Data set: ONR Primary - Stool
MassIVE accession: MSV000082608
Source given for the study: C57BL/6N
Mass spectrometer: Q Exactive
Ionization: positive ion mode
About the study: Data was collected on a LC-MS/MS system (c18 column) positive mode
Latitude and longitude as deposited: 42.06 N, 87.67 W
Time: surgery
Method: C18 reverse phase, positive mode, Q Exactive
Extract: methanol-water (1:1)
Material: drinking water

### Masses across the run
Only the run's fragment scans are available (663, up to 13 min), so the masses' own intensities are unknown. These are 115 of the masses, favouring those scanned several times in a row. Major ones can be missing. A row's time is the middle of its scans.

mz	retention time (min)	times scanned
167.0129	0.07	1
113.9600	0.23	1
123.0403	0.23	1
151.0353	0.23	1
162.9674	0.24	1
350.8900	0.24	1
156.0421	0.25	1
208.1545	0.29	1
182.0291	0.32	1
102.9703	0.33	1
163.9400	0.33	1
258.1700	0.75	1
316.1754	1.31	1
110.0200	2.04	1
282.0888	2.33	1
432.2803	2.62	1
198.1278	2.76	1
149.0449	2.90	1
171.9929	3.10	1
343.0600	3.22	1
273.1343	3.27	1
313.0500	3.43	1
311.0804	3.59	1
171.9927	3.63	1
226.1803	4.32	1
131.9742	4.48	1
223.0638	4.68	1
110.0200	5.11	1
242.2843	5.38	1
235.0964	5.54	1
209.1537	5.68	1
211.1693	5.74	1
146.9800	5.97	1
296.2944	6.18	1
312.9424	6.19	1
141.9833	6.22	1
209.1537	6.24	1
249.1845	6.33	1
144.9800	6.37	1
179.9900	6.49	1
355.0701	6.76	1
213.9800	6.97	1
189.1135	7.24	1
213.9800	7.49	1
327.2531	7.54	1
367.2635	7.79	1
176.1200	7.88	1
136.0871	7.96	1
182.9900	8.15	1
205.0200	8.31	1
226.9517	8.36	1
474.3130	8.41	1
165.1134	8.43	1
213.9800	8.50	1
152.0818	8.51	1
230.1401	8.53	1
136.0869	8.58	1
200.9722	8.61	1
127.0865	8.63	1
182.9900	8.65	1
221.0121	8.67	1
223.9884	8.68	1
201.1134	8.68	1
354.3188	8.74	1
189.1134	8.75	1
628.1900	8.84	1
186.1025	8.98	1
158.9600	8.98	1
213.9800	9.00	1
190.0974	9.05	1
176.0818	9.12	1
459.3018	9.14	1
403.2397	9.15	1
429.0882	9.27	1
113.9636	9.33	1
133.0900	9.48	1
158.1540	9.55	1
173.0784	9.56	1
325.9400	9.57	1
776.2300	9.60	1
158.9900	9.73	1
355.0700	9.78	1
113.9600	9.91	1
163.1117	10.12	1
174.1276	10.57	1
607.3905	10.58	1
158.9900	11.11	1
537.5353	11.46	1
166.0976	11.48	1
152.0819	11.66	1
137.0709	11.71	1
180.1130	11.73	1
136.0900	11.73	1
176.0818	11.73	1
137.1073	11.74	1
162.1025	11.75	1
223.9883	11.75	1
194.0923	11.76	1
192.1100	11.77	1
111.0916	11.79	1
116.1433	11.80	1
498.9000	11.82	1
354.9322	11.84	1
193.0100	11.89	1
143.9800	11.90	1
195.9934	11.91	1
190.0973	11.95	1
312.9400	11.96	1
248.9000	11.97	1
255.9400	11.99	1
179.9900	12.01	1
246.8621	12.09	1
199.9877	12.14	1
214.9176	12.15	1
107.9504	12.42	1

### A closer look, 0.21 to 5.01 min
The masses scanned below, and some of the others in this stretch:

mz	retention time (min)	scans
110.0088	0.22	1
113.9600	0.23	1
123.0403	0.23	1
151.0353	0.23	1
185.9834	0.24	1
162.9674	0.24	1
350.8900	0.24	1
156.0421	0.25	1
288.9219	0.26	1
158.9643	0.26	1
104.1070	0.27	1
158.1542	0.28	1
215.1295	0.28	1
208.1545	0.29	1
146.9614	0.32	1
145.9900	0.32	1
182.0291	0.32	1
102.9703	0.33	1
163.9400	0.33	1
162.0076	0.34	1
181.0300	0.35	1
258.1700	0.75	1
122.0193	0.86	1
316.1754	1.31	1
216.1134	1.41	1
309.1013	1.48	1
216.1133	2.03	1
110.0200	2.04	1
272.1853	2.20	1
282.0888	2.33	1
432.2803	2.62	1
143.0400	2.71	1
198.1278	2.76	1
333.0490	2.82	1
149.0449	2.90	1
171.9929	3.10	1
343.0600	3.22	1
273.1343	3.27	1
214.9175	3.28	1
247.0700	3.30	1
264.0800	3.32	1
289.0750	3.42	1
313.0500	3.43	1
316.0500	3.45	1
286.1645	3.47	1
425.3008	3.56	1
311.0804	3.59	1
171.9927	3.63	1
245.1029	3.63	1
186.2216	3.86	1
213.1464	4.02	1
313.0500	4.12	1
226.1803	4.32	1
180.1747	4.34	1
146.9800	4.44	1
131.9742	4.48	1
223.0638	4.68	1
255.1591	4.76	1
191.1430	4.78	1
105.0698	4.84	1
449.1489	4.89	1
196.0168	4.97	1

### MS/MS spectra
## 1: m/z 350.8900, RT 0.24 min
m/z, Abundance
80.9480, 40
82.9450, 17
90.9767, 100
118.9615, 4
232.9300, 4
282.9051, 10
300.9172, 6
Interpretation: Reads as inorganic or metal-containing ion.

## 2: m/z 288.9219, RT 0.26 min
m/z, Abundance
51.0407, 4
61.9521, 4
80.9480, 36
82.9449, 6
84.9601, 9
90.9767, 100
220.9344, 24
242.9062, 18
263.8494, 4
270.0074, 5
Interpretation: Reads as inorganic or metal-containing ion.

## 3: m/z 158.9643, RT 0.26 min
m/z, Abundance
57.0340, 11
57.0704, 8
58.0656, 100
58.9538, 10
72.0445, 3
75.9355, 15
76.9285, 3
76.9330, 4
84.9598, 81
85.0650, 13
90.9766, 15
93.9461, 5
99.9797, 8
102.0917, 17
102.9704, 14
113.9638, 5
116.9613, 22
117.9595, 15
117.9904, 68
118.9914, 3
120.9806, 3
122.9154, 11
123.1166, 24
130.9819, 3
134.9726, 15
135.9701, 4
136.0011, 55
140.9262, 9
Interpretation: Not annotated.

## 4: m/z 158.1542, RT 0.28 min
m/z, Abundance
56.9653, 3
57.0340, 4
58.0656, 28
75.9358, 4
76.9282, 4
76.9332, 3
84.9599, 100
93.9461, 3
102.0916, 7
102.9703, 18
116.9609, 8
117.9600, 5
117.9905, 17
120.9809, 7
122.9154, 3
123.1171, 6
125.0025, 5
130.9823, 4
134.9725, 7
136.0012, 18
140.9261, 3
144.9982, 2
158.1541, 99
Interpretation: The ion is C9H20NO+. This scan alone may not settle the call.

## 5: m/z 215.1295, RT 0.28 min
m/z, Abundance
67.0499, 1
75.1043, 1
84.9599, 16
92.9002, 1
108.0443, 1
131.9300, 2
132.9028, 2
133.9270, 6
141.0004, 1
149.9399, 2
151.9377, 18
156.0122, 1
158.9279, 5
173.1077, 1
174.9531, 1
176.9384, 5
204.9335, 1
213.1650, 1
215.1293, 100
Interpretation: Not annotated.

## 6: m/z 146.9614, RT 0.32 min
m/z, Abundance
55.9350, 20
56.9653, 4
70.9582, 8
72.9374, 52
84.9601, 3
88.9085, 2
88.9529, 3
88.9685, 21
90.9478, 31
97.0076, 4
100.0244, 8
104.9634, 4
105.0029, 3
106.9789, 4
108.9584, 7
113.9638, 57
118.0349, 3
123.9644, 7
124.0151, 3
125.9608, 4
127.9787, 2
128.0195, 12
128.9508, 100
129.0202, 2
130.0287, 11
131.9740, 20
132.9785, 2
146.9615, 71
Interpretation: Reads as inorganic or metal-containing ion.

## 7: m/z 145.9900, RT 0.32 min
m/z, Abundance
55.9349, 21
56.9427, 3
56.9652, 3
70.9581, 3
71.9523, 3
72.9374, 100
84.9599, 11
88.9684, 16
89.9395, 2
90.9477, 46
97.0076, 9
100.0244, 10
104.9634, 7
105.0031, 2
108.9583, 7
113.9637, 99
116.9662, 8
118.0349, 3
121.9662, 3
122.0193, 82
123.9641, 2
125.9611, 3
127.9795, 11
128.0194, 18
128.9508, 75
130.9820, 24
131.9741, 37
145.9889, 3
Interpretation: Reads as inorganic or metal-containing ion.

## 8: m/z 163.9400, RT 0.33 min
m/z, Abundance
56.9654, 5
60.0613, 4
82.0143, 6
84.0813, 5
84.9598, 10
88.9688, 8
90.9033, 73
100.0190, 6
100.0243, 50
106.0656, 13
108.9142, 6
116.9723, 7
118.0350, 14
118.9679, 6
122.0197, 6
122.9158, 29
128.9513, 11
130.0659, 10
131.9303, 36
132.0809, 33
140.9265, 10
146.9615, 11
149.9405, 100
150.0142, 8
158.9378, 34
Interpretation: Reads as inorganic or metal-containing ion.

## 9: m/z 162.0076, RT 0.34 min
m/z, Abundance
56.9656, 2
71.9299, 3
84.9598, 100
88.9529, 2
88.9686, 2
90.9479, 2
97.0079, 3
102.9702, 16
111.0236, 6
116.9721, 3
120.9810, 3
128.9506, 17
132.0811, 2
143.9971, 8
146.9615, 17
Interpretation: Reads as inorganic or metal-containing ion.

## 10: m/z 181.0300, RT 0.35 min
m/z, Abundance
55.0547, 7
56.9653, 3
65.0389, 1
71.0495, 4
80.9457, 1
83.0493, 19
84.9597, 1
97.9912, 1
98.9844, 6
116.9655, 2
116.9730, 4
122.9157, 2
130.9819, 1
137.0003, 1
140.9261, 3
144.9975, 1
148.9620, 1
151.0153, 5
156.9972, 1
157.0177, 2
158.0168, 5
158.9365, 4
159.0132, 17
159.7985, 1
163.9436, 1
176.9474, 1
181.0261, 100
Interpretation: Unassigned.

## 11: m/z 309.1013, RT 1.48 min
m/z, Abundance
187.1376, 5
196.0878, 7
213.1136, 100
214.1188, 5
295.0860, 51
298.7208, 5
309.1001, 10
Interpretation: C13H17N4O3S+; most likely C13H16N4O3S as [M+H]+. No structure assigned.
Annotated peaks:
213.1136 = C12H13N4+ (loss of CH4O3S)
295.0860 = C12H15N4O3S+ (loss of CH2)
309.1001 = C13H17N4O3S+ (precursor)

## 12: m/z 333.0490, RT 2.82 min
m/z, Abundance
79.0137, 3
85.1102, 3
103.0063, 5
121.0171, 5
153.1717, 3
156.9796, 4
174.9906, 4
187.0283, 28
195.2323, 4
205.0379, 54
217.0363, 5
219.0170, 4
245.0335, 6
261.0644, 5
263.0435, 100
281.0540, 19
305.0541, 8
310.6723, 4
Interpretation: Ranked ion formulas (unconfirmed): C10H13N4O7S+, score 0.33.

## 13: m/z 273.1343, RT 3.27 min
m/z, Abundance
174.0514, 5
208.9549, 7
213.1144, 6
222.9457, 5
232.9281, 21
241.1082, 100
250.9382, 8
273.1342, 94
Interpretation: Ion formula probably C14H17N4O2+.
Annotated peaks:
241.1082 = C13H13N4O+ (loss of CH4O)
273.1342 = C14H17N4O2+ (precursor)

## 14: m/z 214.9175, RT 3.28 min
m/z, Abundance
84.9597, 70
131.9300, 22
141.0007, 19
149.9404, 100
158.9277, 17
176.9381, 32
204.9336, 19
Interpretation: Reads as inorganic or metal-containing ion.

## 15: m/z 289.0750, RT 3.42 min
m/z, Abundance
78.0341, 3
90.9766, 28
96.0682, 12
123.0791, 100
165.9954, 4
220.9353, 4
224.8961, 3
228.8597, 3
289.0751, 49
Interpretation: Ranked ion formulas (unconfirmed): C13H13N4O2S+, score 0.46.

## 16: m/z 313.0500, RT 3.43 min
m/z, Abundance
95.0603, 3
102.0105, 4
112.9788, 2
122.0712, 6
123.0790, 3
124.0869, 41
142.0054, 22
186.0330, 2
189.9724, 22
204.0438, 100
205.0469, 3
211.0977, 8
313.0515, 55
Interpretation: Tentatively Cc1cc(C)nc(NS(=O)(=O)c2ccc(N)c(Cl)c2)n1 (C12H13ClN4O2S, [M+H]+). Likely class: Benzene and substituted derivatives.
Candidates for C12H13ClN4O2S [M+H]+, with the chance of each:
Cc1cc(C)nc(NS(=O)(=O)c2ccc(N)c(Cl)c2)n1 54%
Cc1cc(C)nc(NS(=O)(=O)c2ccc(N)cc2Cl)n1 16%
Cc1cc(C)nc(NS(=O)(=O)c2ccc(NCl)cc2)n1 4%
something else 26%
Annotated peaks:
122.0712 = C6H8N3+
124.0869 = C6H10N3+
142.0054 = C6H5ClNO+
189.9724 = C6H5ClNO2S+
204.0438 = C11H9ClN2+•
211.0977 = C12H11N4+
313.0515 = C12H14ClN4O2S+ (precursor)

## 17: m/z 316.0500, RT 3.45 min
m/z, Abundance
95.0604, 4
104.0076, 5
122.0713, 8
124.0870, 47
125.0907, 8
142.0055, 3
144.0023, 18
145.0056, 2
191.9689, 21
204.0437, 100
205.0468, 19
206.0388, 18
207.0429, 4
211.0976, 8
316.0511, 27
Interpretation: Unknown.

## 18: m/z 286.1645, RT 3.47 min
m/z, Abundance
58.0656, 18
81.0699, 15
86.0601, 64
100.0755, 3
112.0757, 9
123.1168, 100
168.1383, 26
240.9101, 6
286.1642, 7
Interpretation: C14H24NO5+; most likely C14H23NO5 as [M+H]+. No structure assigned.
Annotated peaks:
58.0656 = C3H8N+
81.0699 = C6H9+
86.0601 = C4H8NO+
112.0757 = C6H10NO+
123.1168 = C9H15+
168.1383 = C10H18NO+
286.1642 = C14H24NO5+ (precursor)

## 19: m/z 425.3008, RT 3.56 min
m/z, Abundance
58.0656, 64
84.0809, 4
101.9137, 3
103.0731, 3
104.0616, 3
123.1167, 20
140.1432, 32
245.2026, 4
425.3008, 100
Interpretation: C23H41N2O5+; most likely C23H40N2O5 as [M+H]+. No structure assigned.
Candidates for C23H40N2O5 [M+H]+, with the chance of each:
CC(=O)C(C(=O)OC1CC(C)(C)NC(C)(C)C1)C(=O)OC1CC(C)(C)NC(C)(C)C1 19%
CC1(C)CC(OC(=O)C(CC=O)C(=O)OC2CC(C)(C)NC(C)(C)C2)CC(C)(C)N1 11%
something else 70%
Annotated peaks:
58.0656 = C3H8N+
84.0809 = C5H10N+
123.1167 = C9H15+
140.1432 = C9H18N+
425.3008 = C23H41N2O5+ (precursor)

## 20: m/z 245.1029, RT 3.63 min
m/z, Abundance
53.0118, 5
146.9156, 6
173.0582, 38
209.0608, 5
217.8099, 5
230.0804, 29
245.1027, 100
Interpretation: Ranked ion formulas (unconfirmed): C12H13N4O2+, score 0.66. Top candidate: [M+H]+ of C12H12N4O2.

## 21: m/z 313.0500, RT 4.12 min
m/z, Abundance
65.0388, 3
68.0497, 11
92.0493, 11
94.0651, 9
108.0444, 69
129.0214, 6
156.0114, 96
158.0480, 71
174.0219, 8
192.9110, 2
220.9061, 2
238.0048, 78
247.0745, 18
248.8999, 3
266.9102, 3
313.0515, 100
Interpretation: [M+H]+ of C12H13ClN4O2S; probably Sulfaclomide, Cc1nc(C)c(Cl)c(NS(=O)(=O)c2ccc(N)cc2)n1 or a near isomer.
Candidates for C12H13ClN4O2S [M+H]+, with the chance of each:
Sulfaclomide, Cc1nc(C)c(Cl)c(NS(=O)(=O)c2ccc(N)cc2)n1 36%
Cc1nc(NS(=O)(=O)c2ccc(N)cc2)nc(C)c1Cl 5%
something else 59%
Annotated peaks:
68.0497 = C4H6N+
92.0493 = C6H6N+
94.0651 = C6H8N+
108.0444 = C6H6NO+
129.0214 = C5H6ClN2+
156.0114 = C6H6NO2S+
158.0480 = C6H9ClN3+
247.0745 = C12H12ClN4+ (loss of H2O2S)
313.0515 = C12H14ClN4O2S+ (precursor)

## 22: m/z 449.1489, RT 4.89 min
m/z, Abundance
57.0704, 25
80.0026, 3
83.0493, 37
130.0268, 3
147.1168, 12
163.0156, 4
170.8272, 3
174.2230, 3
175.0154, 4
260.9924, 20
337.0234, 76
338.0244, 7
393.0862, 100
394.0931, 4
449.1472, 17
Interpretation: Tentatively CC(C)(C)c1ccc(OP2(=O)OCC3(COP(=O)(O)OC3)CO2)c(C(C)(C)C)c1 (C19H30O8P2, [M+H]+).
Candidates for C19H30O8P2 [M+H]+, with the chance of each:
CC(C)(C)c1ccc(OP2(=O)OCC3(COP(=O)(O)OC3)CO2)c(C(C)(C)C)c1 54%
something else 46%
Annotated peaks:
57.0704 = C4H9+
83.0493 = C5H7O+
147.1168 = C11H15+
260.9924 = C5H11O8P2+
337.0234 = C11H15O8P2+
393.0862 = C15H23O8P2+ (loss of C4H8)
449.1472 = C19H31O8P2+ (precursor)

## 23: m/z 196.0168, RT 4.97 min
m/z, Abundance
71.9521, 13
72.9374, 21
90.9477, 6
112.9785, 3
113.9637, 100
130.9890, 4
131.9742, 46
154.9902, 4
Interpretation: Reads as inorganic or metal-containing ion.

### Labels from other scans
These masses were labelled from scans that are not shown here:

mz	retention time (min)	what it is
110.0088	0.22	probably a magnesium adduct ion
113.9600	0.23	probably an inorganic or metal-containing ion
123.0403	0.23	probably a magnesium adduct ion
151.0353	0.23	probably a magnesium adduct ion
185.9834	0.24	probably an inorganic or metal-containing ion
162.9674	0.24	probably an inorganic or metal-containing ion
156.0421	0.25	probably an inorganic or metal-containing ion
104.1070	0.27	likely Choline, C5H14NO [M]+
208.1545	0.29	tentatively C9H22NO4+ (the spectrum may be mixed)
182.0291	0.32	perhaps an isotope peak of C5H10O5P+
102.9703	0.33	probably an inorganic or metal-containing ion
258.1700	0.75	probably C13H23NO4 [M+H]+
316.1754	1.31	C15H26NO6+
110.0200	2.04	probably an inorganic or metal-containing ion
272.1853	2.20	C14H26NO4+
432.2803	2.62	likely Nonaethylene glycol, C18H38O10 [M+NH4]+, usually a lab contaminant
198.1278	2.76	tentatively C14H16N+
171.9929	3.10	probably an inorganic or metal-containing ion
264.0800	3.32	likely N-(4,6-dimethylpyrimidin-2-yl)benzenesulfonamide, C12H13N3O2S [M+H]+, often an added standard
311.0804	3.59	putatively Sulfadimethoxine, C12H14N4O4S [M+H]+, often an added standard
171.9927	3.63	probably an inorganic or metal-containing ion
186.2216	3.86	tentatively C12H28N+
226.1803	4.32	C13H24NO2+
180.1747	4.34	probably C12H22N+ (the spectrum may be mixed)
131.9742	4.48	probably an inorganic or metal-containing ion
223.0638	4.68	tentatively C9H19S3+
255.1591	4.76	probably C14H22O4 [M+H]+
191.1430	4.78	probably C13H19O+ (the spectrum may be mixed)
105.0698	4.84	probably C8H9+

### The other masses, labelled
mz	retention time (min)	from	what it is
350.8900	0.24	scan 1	probably an inorganic or metal-containing ion
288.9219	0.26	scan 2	probably an inorganic or metal-containing ion
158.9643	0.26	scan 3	unassigned
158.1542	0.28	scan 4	probably C9H20NO+
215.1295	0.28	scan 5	unassigned
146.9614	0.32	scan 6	probably an inorganic or metal-containing ion
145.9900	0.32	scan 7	probably an inorganic or metal-containing ion
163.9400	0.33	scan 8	probably an inorganic or metal-containing ion
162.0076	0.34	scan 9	probably an inorganic or metal-containing ion
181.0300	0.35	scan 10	unassigned
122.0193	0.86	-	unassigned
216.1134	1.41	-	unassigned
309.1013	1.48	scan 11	probably C13H16N4O3S [M+H]+
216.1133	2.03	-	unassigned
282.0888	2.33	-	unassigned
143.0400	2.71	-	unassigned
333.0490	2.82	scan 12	unassigned
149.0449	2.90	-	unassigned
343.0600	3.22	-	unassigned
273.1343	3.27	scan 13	tentatively C14H17N4O2+
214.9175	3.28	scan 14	probably an inorganic or metal-containing ion
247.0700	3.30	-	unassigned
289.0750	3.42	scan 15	unassigned
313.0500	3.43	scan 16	tentatively Cc1cc(C)nc(NS(=O)(=O)c2ccc(N)c(Cl)c2)n1, C12H13ClN4O2S [M+H]+, often an added standard
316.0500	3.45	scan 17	unassigned
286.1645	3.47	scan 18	probably C14H23NO5 [M+H]+
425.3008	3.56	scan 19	probably C23H40N2O5 [M+H]+
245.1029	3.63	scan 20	unassigned
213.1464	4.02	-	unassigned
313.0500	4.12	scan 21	likely Sulfaclomide or an isomer, C12H13ClN4O2S [M+H]+
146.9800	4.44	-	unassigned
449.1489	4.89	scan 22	tentatively CC(C)(C)c1ccc(OP2(=O)OCC3(COP(=O)(O)OC3)CO2)c(C(C)(C)C)c1, C19H30O8P2 [M+H]+, usually a lab contaminant
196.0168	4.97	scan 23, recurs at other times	probably an inorganic or metal-containing ion (perhaps background, or a peak's tail)